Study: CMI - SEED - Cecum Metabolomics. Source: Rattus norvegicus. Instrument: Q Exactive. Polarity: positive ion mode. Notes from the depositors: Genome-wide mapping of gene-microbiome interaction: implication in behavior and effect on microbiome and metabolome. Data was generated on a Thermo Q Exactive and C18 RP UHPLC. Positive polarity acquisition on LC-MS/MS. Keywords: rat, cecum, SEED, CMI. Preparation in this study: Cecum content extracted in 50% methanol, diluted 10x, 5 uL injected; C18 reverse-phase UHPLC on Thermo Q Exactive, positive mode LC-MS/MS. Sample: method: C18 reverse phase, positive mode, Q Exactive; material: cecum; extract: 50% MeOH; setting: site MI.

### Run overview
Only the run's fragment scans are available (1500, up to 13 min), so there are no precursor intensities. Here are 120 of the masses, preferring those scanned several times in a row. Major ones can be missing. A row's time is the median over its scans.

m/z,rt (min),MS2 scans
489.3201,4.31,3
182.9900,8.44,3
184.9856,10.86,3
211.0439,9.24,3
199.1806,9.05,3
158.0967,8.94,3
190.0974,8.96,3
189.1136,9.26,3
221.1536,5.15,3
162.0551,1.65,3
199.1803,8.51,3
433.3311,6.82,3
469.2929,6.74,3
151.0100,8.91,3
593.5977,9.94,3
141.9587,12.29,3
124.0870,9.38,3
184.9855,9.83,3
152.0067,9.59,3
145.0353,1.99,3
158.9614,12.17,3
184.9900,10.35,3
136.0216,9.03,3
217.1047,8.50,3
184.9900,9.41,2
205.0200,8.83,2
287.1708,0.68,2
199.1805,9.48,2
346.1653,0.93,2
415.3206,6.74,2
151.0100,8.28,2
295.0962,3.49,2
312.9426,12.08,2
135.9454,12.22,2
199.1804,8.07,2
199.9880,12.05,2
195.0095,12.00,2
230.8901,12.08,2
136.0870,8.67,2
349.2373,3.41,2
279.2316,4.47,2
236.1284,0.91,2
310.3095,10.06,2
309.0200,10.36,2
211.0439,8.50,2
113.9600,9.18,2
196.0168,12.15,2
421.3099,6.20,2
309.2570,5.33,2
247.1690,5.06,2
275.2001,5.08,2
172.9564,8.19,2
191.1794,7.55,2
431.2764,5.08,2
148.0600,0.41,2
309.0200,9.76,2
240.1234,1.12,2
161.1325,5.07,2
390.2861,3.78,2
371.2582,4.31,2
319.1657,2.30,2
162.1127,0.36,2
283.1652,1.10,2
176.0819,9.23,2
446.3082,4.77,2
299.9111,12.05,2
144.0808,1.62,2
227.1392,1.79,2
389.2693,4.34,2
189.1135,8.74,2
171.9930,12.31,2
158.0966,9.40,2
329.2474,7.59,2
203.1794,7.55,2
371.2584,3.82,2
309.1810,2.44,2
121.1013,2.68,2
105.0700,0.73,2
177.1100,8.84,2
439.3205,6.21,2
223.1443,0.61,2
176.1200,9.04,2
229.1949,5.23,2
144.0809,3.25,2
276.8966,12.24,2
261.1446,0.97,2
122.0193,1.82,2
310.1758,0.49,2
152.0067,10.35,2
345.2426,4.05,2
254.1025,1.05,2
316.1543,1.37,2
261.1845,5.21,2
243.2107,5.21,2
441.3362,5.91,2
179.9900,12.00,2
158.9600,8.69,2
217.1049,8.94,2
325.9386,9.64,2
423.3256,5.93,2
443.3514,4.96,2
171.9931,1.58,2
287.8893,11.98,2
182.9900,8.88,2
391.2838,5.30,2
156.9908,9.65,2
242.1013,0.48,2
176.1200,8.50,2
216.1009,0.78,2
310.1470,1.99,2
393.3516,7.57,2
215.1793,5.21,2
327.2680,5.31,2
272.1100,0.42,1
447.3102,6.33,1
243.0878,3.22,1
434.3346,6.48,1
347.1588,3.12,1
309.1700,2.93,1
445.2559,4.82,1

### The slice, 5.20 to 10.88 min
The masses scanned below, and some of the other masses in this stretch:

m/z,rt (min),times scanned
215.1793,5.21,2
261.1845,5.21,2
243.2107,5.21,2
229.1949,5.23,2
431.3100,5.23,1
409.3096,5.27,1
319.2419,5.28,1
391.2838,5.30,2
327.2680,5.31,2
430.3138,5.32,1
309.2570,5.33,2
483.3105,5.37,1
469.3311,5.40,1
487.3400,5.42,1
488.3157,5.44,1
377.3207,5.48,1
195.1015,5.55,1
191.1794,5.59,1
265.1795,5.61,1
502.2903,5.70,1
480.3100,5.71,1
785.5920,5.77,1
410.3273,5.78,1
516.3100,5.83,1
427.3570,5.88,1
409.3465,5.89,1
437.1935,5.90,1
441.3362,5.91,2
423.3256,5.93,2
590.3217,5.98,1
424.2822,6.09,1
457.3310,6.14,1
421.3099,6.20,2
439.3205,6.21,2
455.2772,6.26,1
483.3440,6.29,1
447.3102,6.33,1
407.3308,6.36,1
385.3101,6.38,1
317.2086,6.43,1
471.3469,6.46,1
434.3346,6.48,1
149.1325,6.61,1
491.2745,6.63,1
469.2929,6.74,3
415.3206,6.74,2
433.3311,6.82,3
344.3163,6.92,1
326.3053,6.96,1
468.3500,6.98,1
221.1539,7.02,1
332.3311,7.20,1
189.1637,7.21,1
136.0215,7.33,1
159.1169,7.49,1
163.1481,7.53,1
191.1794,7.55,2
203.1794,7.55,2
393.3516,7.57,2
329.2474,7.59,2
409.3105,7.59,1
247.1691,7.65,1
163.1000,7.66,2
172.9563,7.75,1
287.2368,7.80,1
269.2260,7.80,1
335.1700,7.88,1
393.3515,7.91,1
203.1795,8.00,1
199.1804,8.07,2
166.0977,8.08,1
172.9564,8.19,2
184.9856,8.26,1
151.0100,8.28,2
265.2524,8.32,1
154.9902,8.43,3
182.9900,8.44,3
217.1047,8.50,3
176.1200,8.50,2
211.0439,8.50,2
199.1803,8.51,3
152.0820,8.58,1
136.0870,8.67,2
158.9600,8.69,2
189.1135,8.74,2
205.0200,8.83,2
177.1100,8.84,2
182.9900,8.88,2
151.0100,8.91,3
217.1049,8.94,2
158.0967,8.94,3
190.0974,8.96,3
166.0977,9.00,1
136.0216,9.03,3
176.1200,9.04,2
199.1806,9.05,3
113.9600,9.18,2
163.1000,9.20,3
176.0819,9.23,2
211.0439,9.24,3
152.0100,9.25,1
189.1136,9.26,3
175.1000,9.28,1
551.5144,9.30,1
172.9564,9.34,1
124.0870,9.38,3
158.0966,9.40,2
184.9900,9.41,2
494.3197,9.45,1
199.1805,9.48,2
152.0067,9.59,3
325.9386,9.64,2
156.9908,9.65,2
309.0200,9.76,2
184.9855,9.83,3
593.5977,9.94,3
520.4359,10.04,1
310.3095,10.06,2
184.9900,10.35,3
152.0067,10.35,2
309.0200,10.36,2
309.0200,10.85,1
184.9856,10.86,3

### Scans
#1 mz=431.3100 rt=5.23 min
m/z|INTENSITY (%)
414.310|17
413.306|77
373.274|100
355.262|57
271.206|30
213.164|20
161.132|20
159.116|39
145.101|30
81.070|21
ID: By mass alone: 161.132 C12H17+, 159.116 C12H15+, 145.101 C11H13+, 81.070 C6H9+.

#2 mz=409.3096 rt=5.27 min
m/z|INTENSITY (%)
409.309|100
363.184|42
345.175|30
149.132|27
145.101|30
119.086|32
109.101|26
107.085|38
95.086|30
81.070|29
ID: Fragment formulas: 119.086 C9H11+, 107.085 C8H11+, 95.086 C7H11+. Ion formula probably C28H41O2+. (p = 0.78)

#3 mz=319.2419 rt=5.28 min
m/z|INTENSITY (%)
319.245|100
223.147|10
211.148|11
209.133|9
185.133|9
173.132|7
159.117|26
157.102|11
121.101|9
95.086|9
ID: Formula candidates: C24H31+ 0.86. If C24H31+: fragments: 211.148 C16H19+, 159.117 C12H15+, 157.102 C12H13+.

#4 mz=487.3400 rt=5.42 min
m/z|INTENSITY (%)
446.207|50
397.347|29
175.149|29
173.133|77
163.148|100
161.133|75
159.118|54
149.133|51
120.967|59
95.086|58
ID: Fragment formulas: 173.133 C13H17+, 163.148 C12H19+, 161.133 C12H17+, 159.118 C12H15+, 149.133 C11H17+, 95.086 C7H11+. Ion formula probably C30H47O5+. (p = 0.70)

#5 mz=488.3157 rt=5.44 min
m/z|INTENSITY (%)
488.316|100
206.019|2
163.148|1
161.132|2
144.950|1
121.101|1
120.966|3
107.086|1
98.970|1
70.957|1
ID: Ion formula probably C27H47NNaO3S+. Another ion of the same compound would help confirm this.

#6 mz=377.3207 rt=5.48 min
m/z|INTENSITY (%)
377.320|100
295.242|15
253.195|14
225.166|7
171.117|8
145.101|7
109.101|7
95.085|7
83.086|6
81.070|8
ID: Ion formula probably C28H41+. This scan alone may not settle the call. (p = 0.69)

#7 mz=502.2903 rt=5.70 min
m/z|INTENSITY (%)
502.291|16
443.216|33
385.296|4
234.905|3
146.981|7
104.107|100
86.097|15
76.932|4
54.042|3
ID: Assigned ions: 443.216 C20H37NaO7P+, 146.981 C2H5NaO4P+, 104.107 C5H14NO+, 86.097 C5H12N+. Likely formula C23H46NO7P ([M+Na]+, ion C23H46NNaO7P+). (p = 0.98) Class: Glycerophospholipids.

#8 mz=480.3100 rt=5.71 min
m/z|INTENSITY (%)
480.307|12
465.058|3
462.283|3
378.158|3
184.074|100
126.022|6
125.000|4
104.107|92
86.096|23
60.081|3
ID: Appears at about the same time as scan 7, and the two masses fit one molecule, C23H46NO7P, as [M+Na]+ there and [M+H]+ here. Assigned product ions: 184.074 C5H15NO4P+, 104.107 C5H14NO+, 86.096 C5H12N+. Lipid: LPC 15:1 (C23H46NO7P, [M+H]+). The chain is known only by its carbons and double bonds.

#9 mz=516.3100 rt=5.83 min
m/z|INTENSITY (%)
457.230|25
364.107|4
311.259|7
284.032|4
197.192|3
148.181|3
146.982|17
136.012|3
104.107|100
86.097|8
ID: Formula candidates: C33H42NO4+ 0.11. By mass alone: 104.107 C5H14NO+, 86.097 C5H12N+.

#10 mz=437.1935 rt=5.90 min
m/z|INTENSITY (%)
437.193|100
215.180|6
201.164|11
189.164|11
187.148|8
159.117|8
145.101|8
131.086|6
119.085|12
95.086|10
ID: Ion formula probably C24H30NaO6+. This scan alone may not settle the call. (p = 0.69)

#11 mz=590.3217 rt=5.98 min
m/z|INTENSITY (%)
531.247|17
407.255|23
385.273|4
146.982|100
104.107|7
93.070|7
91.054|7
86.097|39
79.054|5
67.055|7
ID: Assigned product ions: 531.247 C27H41NaO7P+, 146.982 C2H5NaO4P+, 91.054 C7H7+, 86.097 C5H12N+. A weak lead: LPC 22:6, C30H50NO7P, [M+Na]+. (p = 0.60)

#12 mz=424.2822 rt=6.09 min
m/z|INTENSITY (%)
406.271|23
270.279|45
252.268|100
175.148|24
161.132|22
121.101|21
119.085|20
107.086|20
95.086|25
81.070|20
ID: Ion formula C20H43NO6P+; adduct and structure open. This scan alone may not settle the call. (p = 0.91)

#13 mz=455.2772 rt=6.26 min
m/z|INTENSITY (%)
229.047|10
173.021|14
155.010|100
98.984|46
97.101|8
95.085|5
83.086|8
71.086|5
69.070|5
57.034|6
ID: Assigned product ions: 155.010 C3H8O5P+, 98.984 H4O4P+. A weak lead: LPG O-15:1, C21H43O8P, [M+H]+. (p = 0.51)

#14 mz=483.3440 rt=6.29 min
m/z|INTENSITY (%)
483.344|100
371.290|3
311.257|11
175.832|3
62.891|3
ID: Ion formula probably C29H48NaO4+. (p = 0.52).
Candidates for C29H48O4 [M+Na]+, with the chance of each: 33% Lexacalcitol, C=C1C(=CC=C2CCCC3(C)C2CCC3C(C)OCCCC(O)(CC)CC)CC(O)CC1O; 67% other

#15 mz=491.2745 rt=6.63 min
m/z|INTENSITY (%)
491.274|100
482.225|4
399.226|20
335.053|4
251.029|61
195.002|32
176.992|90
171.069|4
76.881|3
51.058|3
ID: Assigned ions: 251.029 C6H13NaO7P+, 176.992 C3H7NaO5P+. Probably LPG O-16:1, C22H45O8P, as [M+Na]+. (p = 0.70)

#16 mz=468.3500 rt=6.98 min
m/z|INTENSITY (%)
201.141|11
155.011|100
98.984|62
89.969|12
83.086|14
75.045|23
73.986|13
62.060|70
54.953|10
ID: By mass alone: 83.086 C6H11+, 75.045 C3H7O2+, 62.060 C2H8NO+.

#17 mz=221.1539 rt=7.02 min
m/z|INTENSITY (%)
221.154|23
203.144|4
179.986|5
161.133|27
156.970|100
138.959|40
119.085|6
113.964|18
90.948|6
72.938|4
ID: Assigned product ions: 203.144 C14H19O+, 161.133 C12H17+, 119.085 C9H11+. Ion formula probably C14H21O2+. Much of the strong signal is not assigned to this ion.

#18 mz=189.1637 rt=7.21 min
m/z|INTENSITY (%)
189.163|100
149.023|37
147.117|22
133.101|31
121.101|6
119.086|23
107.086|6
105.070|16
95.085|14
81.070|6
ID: Ion formula C14H21+; adduct and structure open. (p = 1.00).
Candidates for C14H22O [M+H-H2O]+, with the chance of each: 9% C=C(C)C1CCC2(C)CCC(O)C=C2C1; 3% CC1(O)CCC2C=CCC3C(C21)C3(C)C (in silico); 3% CC1=CC2(C=CC(C)O2)C(C(C)C)CC1; 85% other

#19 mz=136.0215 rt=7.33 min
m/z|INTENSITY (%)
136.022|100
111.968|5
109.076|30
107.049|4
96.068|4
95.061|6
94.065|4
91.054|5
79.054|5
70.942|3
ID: Likely inorganic or metal-containing ion. This scan alone may not settle the call. (p = 0.74)

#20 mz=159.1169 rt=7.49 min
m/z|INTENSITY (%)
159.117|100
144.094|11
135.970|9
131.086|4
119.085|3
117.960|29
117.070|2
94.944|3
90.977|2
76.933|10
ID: Ion formula C12H15+; adduct and structure open. Possibly formed in the source.

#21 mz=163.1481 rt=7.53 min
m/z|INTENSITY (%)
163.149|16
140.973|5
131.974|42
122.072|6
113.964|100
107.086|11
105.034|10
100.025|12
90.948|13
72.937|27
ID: Ion formula C12H19+; adduct and structure open. This scan alone may not settle the call. Much of the strong signal is not assigned to this ion.

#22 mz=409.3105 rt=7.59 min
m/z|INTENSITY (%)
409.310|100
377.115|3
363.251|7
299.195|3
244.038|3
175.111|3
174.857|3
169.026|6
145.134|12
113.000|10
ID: By mass alone: 145.134 C7H17N2O+.

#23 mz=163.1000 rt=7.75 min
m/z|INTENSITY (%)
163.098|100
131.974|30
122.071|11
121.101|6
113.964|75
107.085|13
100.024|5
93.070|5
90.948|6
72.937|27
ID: By mass alone: 121.101 C9H13+, 107.085 C8H11+, 93.070 C7H9+.

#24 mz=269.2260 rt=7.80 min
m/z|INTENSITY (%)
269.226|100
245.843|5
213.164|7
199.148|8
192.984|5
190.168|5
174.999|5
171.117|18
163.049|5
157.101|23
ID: Fragment formulas: 213.164 C16H21+, 199.148 C15H19+, 171.117 C13H15+, 157.101 C12H13+. Ion formula probably C20H29+. (p = 0.86)

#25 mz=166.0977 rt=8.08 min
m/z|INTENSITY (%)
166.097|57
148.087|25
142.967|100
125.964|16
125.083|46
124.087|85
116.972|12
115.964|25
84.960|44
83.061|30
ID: Fragments: 124.087 C6H10N3+, 83.061 C4H7N2+. Likely formula C8H11N3O ([M+H]+, ion C8H12N3O+). (p = 0.79)

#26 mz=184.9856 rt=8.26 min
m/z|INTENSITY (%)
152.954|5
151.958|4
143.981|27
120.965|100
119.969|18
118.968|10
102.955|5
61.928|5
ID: Likely inorganic or metal-containing ion. (p = 0.80)

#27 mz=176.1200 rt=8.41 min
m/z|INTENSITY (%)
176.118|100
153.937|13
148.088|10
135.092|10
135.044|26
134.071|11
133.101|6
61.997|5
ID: Peaks explained: 135.092 C8H11N2+, 134.071 C7H8N3+. Ion formula probably C10H14N3+.

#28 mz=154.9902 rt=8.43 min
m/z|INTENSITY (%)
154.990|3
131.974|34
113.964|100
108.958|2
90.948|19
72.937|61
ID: Likely inorganic or metal-containing ion. (p = 0.80)

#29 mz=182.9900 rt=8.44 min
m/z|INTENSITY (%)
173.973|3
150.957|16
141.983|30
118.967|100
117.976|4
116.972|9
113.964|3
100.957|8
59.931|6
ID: Likely inorganic or metal-containing ion. (p = 0.80)

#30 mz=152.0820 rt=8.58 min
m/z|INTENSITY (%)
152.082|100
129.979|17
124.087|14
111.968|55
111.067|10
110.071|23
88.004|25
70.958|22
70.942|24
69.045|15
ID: Peaks explained: 110.071 C5H8N3+, 69.045 C3H5N2+. Likely formula C7H9N3O ([M+H]+, ion C7H10N3O+).

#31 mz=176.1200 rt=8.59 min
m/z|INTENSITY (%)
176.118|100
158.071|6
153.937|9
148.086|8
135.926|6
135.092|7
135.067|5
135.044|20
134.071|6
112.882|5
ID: By mass alone: 135.092 C8H11N2+, 134.071 C7H8N3+.

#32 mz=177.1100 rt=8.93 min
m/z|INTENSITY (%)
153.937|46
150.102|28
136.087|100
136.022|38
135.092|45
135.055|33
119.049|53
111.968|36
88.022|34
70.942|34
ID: Not annotated.

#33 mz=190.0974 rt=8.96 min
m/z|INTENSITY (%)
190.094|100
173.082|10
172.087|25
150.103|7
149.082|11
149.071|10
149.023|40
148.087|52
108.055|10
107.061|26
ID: Neutral losses: H2O to 172.087, C2H2O to 148.087. By mass alone: 150.103 C8H12N3+, 149.082 C7H9N4+, 148.087 C8H10N3+, 108.055 C5H6N3+, 107.061 C6H7N2+.

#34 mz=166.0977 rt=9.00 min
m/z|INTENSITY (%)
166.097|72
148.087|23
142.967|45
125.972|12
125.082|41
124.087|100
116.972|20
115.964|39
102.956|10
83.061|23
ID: Fragment formulas: 148.087 C8H10N3+, 124.087 C6H10N3+, 83.061 C4H7N2+. Likely formula C8H11N3O ([M+H]+, ion C8H12N3O+).

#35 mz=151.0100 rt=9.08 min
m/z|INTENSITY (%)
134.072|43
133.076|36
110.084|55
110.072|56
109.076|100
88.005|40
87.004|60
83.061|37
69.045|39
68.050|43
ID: Unknown.

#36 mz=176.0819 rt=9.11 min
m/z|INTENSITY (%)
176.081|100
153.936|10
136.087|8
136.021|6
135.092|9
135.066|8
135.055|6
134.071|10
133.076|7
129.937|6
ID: Assigned product ions: 135.055 C7H7N2O+, 134.071 C7H8N3+, 133.076 C8H9N2+. Ion formula C9H10N3O+; adduct and structure open.

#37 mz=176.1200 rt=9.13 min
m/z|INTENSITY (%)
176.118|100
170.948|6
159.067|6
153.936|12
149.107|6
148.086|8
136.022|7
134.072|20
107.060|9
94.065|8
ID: By mass alone: 134.072 C7H8N3+, 107.060 C6H7N2+, 94.065 C6H8N+.

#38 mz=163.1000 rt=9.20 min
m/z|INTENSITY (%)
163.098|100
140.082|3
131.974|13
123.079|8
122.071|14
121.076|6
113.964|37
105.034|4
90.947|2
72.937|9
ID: No annotation.

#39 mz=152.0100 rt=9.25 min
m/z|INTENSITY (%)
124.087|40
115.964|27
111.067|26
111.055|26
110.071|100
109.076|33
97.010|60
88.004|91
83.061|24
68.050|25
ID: By mass alone: 68.050 C4H6N+.

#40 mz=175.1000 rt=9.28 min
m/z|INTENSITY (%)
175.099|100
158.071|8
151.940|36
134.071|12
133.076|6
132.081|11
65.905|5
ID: By mass alone: 133.076 C8H9N2+, 132.081 C9H10N+.

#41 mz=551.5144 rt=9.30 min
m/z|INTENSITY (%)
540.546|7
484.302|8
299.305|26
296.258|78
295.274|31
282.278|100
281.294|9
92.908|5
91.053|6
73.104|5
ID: Assigned ions: 296.258 C18H34NO2+, 295.274 C18H35N2O+, 282.278 C18H36NO+. Ion formula probably C34H67N2O3+. (p = 0.84)

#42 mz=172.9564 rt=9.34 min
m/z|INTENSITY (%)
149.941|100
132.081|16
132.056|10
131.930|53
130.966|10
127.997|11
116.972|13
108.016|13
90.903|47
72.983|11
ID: Likely inorganic or metal-containing ion. (p = 0.80)

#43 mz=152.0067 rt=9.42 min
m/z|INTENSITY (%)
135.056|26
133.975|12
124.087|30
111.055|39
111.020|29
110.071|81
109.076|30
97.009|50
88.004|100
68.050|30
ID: No annotation.

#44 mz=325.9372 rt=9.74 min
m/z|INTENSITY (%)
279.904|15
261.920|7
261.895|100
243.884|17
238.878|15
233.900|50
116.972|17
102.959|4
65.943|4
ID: Likely inorganic or metal-containing ion. (p = 0.80)

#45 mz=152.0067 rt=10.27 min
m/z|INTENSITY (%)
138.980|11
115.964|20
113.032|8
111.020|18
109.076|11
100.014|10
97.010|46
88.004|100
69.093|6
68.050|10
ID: No confident match or formula.

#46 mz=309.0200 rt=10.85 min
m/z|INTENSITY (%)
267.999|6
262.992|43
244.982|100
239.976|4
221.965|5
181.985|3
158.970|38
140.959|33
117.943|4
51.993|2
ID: Likely inorganic or metal-containing ion. (p = 0.80)

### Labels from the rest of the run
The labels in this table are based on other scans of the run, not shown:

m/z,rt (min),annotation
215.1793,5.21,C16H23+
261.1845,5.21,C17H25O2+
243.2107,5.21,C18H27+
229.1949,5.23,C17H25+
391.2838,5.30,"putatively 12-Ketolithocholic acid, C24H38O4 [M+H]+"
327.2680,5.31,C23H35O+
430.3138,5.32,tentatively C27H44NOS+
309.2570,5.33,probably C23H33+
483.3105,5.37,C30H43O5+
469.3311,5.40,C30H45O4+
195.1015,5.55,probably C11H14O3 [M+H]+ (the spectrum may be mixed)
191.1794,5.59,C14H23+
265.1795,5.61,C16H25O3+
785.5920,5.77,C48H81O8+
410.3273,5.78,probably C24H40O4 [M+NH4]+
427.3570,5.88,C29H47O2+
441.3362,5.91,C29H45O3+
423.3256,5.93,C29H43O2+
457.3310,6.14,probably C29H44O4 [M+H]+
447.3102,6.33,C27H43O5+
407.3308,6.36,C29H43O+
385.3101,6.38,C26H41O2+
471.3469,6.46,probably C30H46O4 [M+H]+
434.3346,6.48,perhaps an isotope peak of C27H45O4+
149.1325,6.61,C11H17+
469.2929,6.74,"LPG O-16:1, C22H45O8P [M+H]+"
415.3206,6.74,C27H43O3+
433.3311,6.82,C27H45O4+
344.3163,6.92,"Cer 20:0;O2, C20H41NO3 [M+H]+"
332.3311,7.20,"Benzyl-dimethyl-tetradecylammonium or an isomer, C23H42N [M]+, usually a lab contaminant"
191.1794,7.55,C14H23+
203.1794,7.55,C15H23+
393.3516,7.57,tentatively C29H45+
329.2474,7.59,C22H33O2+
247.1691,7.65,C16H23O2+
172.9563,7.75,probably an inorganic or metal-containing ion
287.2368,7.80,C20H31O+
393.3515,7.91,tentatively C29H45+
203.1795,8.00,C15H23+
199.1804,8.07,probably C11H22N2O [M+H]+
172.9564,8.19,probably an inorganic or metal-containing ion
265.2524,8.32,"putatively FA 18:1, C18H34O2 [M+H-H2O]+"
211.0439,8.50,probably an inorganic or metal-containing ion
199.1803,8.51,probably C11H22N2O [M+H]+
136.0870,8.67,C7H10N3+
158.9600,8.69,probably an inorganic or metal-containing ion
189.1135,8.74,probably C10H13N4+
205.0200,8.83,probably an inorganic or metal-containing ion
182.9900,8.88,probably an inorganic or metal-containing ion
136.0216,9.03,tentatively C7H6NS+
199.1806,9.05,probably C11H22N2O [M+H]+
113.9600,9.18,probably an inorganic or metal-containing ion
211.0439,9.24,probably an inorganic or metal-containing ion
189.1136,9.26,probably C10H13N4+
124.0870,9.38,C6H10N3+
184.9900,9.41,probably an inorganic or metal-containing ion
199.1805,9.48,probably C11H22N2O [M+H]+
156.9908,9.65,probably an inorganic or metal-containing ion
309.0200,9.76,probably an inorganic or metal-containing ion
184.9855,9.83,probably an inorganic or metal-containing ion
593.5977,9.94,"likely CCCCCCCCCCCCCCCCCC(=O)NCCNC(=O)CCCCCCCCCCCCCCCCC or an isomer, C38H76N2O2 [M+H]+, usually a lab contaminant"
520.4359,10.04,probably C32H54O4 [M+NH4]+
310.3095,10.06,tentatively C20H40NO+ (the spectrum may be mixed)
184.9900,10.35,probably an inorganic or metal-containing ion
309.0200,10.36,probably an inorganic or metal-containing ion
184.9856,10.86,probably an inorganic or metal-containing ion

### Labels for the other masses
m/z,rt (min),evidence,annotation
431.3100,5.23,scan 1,no label
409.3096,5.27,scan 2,tentatively C28H41O2+
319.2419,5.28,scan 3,no label
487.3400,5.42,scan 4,tentatively C30H47O5+
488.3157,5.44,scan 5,tentatively C27H47NNaO3S+
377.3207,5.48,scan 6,tentatively C28H41+
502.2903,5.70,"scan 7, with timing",probably [M+Na]+ of the molecule that gives 480.3100 (LPC 15:1)
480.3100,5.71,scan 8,"LPC 15:1, C23H46NO7P [M+H]+"
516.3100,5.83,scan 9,no label
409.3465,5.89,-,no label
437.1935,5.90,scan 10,tentatively C24H30NaO6+
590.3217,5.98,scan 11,"tentatively LPC 22:6, C30H50NO7P [M+Na]+"
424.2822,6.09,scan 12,probably C20H43NO6P+
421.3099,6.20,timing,probably [M+H-2H2O]+ of the molecule that gives 457.3310 (C29H44O4)
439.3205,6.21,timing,probably [M+H-H2O]+ of the molecule that gives 457.3310 (C29H44O4)
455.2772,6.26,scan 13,"tentatively LPG O-15:1, C21H43O8P [M+H]+"
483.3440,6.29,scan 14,tentatively C29H48NaO4+
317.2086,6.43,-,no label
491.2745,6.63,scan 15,"likely LPG O-16:1, C22H45O8P [M+Na]+"
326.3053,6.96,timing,probably [M+H-H2O]+ of the molecule that gives 344.3163 (Cer 20:0;O2)
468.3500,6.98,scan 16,no label
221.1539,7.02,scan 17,tentatively C14H21O2+ (the spectrum may be mixed)
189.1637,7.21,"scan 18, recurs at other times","C14H21+ (perhaps background, or a peak's tail)"
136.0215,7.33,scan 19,probably an inorganic or metal-containing ion
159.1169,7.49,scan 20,probably C12H15+
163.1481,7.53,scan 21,probably C12H19+ (the spectrum may be mixed)
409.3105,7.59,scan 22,no label
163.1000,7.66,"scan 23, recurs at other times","no label (perhaps background, or a peak's tail)"
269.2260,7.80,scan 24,tentatively C20H29+
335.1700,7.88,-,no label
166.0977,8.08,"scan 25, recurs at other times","probably C8H11N3O [M+H]+ (perhaps background, or a peak's tail)"
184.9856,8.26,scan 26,probably an inorganic or metal-containing ion
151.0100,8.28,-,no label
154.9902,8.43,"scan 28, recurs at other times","probably an inorganic or metal-containing ion (perhaps background, or a peak's tail)"
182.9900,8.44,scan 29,probably an inorganic or metal-containing ion
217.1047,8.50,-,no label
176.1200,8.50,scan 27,tentatively C10H14N3+
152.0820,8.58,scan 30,probably C7H9N3O [M+H]+
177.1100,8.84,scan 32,no label
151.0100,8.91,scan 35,no label
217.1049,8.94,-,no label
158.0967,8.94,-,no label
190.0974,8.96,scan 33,no label
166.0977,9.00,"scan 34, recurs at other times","probably C8H11N3O [M+H]+ (perhaps background, or a peak's tail)"
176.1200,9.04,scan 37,no label
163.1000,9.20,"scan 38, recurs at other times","no label (perhaps background, or a peak's tail)"
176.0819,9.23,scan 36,probably C9H10N3O+
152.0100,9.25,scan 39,no label
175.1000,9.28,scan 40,no label
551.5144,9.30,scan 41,tentatively C34H67N2O3+
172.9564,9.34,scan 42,probably an inorganic or metal-containing ion
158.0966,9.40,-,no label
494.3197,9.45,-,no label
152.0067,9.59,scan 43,no label
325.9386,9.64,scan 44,probably an inorganic or metal-containing ion
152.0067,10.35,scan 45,no label
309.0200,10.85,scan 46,probably an inorganic or metal-containing ion

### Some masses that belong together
- At 5.71 min, 2 masses probably come from one molecule, LPC 15:1 (C23H46NO7P): 480.3100 [M+H]+ and 502.2903 [M+Na]+.
- At 6.14 min, 3 masses probably come from one molecule, C29H44O4: 457.3310 [M+H]+, 439.3205 [M+H-H2O]+ and 421.3099 [M+H-2H2O]+.
- At 6.92 min, 2 masses probably come from one molecule, Cer 20:0;O2 (C20H41NO3): 344.3163 [M+H]+ and 326.3053 [M+H-H2O]+.